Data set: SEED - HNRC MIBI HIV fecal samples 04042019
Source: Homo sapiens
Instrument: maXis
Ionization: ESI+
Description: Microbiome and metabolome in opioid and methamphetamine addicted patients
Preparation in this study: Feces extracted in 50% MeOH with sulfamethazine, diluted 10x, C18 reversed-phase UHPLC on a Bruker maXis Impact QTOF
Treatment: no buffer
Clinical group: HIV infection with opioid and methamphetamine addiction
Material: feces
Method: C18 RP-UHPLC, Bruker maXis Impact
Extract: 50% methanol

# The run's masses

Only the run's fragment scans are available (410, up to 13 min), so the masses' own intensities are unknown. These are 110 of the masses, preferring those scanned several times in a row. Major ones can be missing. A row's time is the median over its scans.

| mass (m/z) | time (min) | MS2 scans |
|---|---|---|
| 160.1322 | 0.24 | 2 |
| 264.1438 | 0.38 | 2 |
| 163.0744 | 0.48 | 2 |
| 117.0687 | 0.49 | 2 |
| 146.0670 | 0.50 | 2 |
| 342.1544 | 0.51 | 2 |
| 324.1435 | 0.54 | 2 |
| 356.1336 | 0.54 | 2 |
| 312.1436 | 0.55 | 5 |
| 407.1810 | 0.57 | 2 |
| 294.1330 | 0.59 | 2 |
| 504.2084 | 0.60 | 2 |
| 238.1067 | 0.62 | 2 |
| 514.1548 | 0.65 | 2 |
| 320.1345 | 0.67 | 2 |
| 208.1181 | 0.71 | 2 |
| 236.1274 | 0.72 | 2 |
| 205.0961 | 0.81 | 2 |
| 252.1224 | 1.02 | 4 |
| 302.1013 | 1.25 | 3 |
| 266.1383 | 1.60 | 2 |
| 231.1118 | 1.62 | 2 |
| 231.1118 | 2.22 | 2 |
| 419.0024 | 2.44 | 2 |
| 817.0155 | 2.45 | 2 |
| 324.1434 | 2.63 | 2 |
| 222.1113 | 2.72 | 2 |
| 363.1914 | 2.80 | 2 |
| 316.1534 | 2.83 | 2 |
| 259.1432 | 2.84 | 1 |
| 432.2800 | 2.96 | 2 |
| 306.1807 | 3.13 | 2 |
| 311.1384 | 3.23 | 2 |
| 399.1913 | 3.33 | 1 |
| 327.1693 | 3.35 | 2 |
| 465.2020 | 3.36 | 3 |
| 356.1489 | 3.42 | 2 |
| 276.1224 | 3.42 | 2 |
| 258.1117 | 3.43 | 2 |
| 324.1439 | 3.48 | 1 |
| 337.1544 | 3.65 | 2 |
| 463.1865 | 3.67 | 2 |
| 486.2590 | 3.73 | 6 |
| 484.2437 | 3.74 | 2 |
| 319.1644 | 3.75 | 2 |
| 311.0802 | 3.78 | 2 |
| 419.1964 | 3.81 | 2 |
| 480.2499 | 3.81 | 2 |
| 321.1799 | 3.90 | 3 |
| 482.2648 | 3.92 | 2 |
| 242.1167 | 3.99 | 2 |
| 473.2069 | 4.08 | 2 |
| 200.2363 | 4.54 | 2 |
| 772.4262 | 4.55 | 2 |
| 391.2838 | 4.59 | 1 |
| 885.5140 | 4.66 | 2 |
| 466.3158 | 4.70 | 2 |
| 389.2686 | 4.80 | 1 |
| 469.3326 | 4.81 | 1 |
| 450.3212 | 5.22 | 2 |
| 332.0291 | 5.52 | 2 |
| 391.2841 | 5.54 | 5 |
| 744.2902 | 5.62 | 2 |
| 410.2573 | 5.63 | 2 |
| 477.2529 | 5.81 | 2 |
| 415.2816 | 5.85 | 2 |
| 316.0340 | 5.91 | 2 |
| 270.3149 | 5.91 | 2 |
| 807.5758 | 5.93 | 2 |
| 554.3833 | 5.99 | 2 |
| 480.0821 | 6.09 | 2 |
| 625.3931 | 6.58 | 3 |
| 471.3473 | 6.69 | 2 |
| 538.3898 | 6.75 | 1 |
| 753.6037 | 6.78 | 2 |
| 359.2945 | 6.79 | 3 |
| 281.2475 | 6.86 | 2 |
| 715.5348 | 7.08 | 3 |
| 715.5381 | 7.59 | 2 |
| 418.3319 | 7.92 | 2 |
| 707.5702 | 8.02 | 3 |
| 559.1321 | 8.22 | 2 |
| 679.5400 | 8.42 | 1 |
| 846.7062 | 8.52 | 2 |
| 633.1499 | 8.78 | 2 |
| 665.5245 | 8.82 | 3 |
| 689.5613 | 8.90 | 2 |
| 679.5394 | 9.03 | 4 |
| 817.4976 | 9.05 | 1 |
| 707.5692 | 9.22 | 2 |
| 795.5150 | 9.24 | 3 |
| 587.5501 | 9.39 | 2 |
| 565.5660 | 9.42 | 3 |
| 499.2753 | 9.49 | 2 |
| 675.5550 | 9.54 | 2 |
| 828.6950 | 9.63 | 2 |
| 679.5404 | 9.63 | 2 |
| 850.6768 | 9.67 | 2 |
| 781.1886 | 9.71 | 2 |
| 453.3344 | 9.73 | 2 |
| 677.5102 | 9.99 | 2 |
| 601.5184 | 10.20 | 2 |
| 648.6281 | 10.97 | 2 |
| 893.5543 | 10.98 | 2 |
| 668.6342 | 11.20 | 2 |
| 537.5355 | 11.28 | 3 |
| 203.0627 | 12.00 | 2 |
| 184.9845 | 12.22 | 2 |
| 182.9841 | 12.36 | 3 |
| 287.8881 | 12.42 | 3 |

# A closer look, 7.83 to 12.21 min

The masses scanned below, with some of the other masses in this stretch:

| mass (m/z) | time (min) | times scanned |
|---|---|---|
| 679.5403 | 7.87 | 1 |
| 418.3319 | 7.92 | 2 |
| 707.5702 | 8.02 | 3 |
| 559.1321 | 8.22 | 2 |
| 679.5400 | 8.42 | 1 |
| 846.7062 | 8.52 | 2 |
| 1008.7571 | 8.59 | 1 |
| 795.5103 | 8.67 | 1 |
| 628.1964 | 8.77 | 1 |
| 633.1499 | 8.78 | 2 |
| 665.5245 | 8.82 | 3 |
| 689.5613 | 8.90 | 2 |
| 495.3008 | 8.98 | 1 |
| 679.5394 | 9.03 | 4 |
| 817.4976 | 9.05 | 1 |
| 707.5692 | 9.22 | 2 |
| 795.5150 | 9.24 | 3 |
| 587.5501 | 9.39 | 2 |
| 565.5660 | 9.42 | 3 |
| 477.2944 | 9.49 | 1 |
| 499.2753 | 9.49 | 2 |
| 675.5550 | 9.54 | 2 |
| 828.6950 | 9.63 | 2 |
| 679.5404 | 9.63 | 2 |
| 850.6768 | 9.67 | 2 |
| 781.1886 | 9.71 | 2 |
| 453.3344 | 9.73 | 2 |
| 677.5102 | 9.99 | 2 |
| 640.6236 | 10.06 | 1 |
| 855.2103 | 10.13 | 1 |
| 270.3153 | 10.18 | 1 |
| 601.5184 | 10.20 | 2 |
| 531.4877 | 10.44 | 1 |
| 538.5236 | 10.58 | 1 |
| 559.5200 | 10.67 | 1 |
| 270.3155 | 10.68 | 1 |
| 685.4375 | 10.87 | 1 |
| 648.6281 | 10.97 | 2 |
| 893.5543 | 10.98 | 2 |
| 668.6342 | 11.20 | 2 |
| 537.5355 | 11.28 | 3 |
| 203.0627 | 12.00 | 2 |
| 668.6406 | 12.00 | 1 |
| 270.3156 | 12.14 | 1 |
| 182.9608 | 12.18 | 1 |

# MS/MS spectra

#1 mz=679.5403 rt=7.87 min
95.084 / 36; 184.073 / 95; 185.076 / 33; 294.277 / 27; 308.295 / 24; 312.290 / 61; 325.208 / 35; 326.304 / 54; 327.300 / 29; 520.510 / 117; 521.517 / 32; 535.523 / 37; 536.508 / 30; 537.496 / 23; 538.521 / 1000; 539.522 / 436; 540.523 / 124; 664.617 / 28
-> Reads as inorganic or metal-containing ion.

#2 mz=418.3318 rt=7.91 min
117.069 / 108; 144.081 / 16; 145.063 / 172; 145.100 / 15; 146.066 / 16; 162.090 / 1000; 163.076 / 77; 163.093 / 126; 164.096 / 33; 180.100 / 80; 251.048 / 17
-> C26H44NO3+; most likely C26H43NO3 as [M+H]+. No structure assigned.
Peak formulas, by exact mass: 180.100 C10H14NO2+; 162.090 C10H12NO+; 145.063 C10H9O+; 117.069 C9H9+

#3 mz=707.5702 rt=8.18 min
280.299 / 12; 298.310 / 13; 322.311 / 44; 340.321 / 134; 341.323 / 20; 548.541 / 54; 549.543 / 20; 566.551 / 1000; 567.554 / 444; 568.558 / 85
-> Lipid PE-Cer 36:0;O3 (C38H79N2O7P, [M+H]+); chains and positions are not fixed.
Peak formulas, by exact mass: 340.321 C21H42NO2+; 322.311 C21H40NO+

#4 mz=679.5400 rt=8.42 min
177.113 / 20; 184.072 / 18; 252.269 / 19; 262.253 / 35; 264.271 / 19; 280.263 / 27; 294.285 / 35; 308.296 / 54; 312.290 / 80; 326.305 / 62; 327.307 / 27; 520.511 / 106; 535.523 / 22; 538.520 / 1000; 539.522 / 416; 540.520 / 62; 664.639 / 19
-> Tentatively the lipid PE-Cer 34:0;O3 (C36H75N2O7P, [M+H]+).
Peak formulas, by exact mass: 326.305 C20H40NO2+; 312.290 C19H38NO2+

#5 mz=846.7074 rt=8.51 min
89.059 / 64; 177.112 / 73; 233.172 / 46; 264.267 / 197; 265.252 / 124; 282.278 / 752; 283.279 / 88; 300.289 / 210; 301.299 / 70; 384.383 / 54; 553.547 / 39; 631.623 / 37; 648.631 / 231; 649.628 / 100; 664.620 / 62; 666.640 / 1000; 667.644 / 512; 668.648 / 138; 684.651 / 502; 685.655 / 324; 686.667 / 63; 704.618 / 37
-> C48H96NO10+; most likely C48H95NO10 as [M+H]+. No structure assigned.
Peak formulas, by exact mass: 684.651 C42H86NO5+ (loss of C6H10O5); 666.640 C42H84NO4+ (loss of C6H12O6); 664.620 C42H82NO4+ (loss of C6H14O6); 649.628 C46H81O+; 384.383 C24H50NO2+; 300.289 C18H38NO2+; 282.278 C18H36NO+; 265.252 C18H33O+; 264.267 C18H34N+; 233.172 C12H25O4+

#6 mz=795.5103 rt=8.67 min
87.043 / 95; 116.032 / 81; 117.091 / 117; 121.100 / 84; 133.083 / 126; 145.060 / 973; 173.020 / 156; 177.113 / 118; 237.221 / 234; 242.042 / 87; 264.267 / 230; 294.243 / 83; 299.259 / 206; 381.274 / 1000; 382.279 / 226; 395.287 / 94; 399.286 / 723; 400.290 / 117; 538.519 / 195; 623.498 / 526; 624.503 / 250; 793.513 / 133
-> Fragments with one fitting formula: 116.032 C4H6NO3+, 87.043 C4H7O2+. No confident formula. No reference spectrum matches.

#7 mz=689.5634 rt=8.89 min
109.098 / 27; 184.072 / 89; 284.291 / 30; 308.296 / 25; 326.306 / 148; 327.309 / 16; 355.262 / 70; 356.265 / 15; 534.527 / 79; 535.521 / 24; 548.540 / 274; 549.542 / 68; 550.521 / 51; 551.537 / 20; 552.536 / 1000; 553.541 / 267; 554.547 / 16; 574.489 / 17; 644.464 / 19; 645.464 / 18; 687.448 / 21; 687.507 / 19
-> Ion formula probably C38H78N2O6P+.
Peak formulas, by exact mass: 355.262 C24H35O2+; 326.306 C20H40NO2+; 184.072 C5H15NO4P+

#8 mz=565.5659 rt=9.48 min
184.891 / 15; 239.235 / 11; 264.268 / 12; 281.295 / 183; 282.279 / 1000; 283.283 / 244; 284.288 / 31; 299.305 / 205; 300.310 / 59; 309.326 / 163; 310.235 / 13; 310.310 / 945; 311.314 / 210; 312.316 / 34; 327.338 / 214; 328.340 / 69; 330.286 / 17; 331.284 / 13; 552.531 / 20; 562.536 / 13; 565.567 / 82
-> [M+H]+ of C36H72N2O2; probably N-[2-(hexadecanoylamino)ethyl]octadecanamide, CCCCCCCCCCCCCCCCCC(=O)NCCNC(=O)CCCCCCCCCCCCCCC or a near isomer.
Peak formulas, by exact mass: 565.567 C36H73N2O2+ (precursor); 327.338 C20H43N2O+; 310.310 C20H40NO+; 309.326 C20H41N2+; 299.305 C18H39N2O+; 282.279 C18H36NO+; 281.295 C18H37N2+

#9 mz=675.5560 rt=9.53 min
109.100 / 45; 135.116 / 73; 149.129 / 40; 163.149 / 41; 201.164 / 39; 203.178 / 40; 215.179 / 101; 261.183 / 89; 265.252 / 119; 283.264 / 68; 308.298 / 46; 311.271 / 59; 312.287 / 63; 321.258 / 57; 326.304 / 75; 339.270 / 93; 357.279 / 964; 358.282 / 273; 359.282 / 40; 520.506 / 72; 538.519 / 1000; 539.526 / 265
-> Ion formula probably C42H75O6+. This scan alone may not settle the call.

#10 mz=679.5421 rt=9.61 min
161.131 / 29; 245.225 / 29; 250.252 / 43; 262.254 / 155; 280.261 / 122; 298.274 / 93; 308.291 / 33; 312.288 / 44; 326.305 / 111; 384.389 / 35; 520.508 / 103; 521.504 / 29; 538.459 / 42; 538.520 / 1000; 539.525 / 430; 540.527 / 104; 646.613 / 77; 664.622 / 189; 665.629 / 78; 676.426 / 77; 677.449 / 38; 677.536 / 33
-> Probably PE-Cer 34:0;O3, C36H75N2O7P, as [M+H]+.
Peak formulas, by exact mass: 538.459 C29H65NO5P+ (loss of C7H11NO2); 520.508 C34H66NO2+; 326.305 C20H40NO2+; 312.288 C19H38NO2+; 298.274 C18H36NO2+; 280.261 C18H34NO+; 250.252 C17H32N+

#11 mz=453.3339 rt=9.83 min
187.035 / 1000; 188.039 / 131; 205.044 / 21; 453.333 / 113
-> Ion formula probably C28H46NaO3+.
Peak formulas, by exact mass: 453.333 C28H46NaO3+ (precursor); 187.035 C9H8NaO3+
Structure candidates for C28H46O3 [M+Na]+, most likely first: 0.11 Cc1c(O)cc2c(c1C=O)OC(C)(CCCC(C)CCCC(C)CCCC(C)C)CC2; 0.10 Cc1cc(O)c(C=O)c2c1OC(C)(CCCC(C)CCCC(C)CCCC(C)C)CC2; 0.06 CC(=O)c1c(O)ccc2c1OC(C)(CCCC(C)CCCC(C)CCCC(C)C)CC2; 0.04 CC(=O)c1cc2c(cc1O)OC(C)(CCCC(C)CCCC(C)CCCC(C)C)CC2; 0.69 something else

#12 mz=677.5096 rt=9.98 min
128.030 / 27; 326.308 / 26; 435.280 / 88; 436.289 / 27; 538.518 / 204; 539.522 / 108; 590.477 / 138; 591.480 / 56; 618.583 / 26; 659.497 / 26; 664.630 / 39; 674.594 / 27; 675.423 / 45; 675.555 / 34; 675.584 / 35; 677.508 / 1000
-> C37H70N2NaO7+; most likely C37H70N2O7 as [M+Na]+. No structure assigned. This scan alone may not settle the call.
Peak formulas, by exact mass: 677.508 C37H70N2NaO7+ (precursor); 659.497 C37H68N2NaO6+ (loss of H2O); 590.477 C36H64NO5+; 538.518 C34H68NO3+ (loss of C3H2NNaO4); 435.280 C22H40N2NaO5+; 128.030 C3H7NNaO3+
Structure candidates for C37H70N2O7 [M+Na]+, most likely first: 0.39 CC(C)CCCCCCCCCCCC(=O)OC(CCCCCCCCCCCC(C)C)CC(=O)NCC(=O)NC(CO)C(=O)O; 0.06 NAGlySer 15:0/17:0, CCCCCCCCCCCCCCC(=O)OC(CCCCCCCC)CCCCCCCC(=O)NCC(=O)NC(CO)C(=O)O; 0.04 CCCC(C)CCCCCCCCCC(CC(=O)NCC(=O)NC(CO)C(=O)O)OC(=O)CCCCCCCCCCCC(C)C; 0.51 something else

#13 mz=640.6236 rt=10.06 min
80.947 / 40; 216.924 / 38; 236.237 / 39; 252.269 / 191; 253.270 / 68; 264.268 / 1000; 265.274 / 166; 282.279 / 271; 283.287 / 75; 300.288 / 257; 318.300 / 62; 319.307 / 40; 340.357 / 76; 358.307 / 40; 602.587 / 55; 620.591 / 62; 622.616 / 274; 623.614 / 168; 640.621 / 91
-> Tentatively the lipid Cer 40:0;O3 (C40H81NO4, [M+H]+).
Peak formulas, by exact mass: 640.621 C40H82NO4+ (precursor); 340.357 C22H46NO+; 318.300 C18H40NO3+; 300.288 C18H38NO2+; 282.279 C18H36NO+; 264.268 C18H34N+

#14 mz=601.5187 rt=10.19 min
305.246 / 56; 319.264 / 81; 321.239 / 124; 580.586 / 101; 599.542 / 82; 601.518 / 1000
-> Ion formula probably C37H70NaO4+. This scan alone may not settle the call.

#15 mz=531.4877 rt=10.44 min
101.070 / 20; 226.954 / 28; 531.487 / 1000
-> Ion formula probably C32H64N2NaO2+. This ion alone may not settle the call.

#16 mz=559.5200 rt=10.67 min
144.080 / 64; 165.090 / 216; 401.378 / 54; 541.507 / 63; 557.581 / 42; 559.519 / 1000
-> Ion formula probably C34H68N2NaO2+. This ion alone may not settle the call.
Peak formulas, by exact mass: 559.519 C34H68N2NaO2+ (precursor); 541.507 C34H66N2NaO+ (loss of H2O); 165.090 C10H13O2+

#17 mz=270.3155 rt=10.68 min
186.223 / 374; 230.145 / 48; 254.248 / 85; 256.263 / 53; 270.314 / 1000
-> Ion formula C18H40N+; adduct and structure open. This scan alone may not settle the call.

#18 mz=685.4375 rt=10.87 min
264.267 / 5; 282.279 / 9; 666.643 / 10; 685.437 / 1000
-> Ion formula probably C42H63NaO4P+. This ion alone may not settle the call.

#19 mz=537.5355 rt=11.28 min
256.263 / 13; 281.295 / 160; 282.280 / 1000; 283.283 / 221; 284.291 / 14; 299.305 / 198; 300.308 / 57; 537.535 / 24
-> [M+H]+ of C34H68N2O2; a weak lead is N-[2-(hexadecanoylamino)ethyl]hexadecanamide, CCCCCCCCCCCCCCCC(=O)NCCNC(=O)CCCCCCCCCCCCCCC or something close to it.
Peak formulas, by exact mass: 537.535 C34H69N2O2+ (precursor); 299.305 C18H39N2O+; 282.280 C18H36NO+; 281.295 C18H37N2+

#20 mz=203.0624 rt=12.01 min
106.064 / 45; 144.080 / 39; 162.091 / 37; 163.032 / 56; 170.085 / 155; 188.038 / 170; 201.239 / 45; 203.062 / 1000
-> C11H11N2S+; most likely C11H10N2S as [M+H]+. No structure assigned. This scan alone may not settle the call.
Peak formulas, by exact mass: 203.062 C11H11N2S+ (precursor); 163.032 C8H7N2S+ (loss of C3H4); 144.080 C10H10N+ (loss of CHNS); 106.064 C7H8N+ (loss of C4H3NS)

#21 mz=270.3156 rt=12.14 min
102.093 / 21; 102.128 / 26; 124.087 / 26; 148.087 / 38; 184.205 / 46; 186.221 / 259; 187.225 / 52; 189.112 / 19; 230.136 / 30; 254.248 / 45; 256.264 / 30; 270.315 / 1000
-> Ion formula C18H40N+; adduct and structure open. This scan alone may not settle the call.
Peak formulas, by exact mass: 270.315 C18H40N+ (precursor); 186.221 C12H28N+ (loss of C6H12); 184.205 C12H26N+ (loss of C6H14); 102.128 C6H16N+ (loss of C12H24)

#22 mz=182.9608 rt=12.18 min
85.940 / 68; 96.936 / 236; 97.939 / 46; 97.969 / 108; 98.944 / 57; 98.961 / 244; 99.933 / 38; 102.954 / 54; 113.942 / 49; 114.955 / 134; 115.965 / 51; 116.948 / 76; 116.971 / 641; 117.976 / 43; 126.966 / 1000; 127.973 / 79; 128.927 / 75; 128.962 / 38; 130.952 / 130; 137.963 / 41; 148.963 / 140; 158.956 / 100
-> Reads as inorganic or metal-containing ion.

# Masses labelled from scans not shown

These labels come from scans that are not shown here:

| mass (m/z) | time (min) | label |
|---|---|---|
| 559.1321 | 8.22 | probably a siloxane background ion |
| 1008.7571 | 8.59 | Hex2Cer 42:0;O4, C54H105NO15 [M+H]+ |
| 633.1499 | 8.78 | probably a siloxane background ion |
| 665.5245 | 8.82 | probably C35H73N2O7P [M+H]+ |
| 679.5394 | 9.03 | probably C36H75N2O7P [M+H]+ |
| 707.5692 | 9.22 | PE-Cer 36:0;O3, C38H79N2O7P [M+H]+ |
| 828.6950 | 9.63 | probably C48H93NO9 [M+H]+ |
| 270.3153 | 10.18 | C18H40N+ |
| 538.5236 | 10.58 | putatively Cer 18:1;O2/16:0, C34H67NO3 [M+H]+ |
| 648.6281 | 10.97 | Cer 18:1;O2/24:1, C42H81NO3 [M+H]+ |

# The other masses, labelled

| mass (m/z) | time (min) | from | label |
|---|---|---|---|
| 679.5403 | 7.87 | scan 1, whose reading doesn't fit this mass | unassigned |
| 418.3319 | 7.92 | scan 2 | probably C26H43NO3 [M+H]+ |
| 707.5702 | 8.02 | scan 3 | PE-Cer 36:0;O3, C38H79N2O7P [M+H]+ |
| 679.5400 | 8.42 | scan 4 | tentatively PE-Cer 34:0;O3, C36H75N2O7P [M+H]+ |
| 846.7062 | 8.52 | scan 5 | probably C48H95NO10 [M+H]+ |
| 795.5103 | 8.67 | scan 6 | unassigned |
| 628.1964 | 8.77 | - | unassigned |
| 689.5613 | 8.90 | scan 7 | tentatively C38H78N2O6P+ |
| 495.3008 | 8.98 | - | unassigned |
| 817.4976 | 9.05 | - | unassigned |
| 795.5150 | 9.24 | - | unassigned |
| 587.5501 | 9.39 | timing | probably [M+Na]+ of the molecule that gives 565.5660 (likely N-[2-(hexadecanoylamino)ethyl]octadecanamide or an isomer), usually a lab contaminant |
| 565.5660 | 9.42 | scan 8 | likely N-[2-(hexadecanoylamino)ethyl]octadecanamide or an isomer, C36H72N2O2 [M+H]+, usually a lab contaminant |
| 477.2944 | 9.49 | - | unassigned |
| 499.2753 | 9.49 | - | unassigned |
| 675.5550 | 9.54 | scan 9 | tentatively C42H75O6+ |
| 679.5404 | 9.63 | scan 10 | likely PE-Cer 34:0;O3, C36H75N2O7P [M+H]+ |
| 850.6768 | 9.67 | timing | probably [M+Na]+ of the molecule that gives 828.6950 (C48H93NO9) |
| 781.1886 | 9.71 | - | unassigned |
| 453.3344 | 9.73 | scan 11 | tentatively C28H46NaO3+ |
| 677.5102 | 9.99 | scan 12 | probably C37H70N2O7 [M+Na]+ |
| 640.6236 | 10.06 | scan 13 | tentatively Cer 40:0;O3, C40H81NO4 [M+H]+ |
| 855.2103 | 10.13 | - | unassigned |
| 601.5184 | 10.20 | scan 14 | tentatively C37H70NaO4+ |
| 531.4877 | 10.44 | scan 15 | tentatively C32H64N2NaO2+ |
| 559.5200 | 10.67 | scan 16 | tentatively C34H68N2NaO2+ |
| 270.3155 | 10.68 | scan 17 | probably C18H40N+ |
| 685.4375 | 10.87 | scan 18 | tentatively C42H63NaO4P+ |
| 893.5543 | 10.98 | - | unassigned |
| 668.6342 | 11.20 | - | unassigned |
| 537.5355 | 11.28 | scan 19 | tentatively N-[2-(hexadecanoylamino)ethyl]hexadecanamide or an isomer, C34H68N2O2 [M+H]+, usually a lab contaminant |
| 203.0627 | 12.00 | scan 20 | probably C11H10N2S [M+H]+ |
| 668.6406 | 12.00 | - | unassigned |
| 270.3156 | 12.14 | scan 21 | probably C18H40N+ |
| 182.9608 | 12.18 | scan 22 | probably an inorganic or metal-containing ion |

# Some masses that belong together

- At 9.42 min, 2 masses probably come from one molecule, likely N-[2-(hexadecanoylamino)ethyl]octadecanamide or an isomer (C36H72N2O2), usually a lab contaminant: 565.5660 [M+H]+ and 587.5501 [M+Na]+.
- At 9.63 min, 2 masses probably come from one molecule, C48H93NO9: 828.6950 [M+H]+ and 850.6768 [M+Na]+.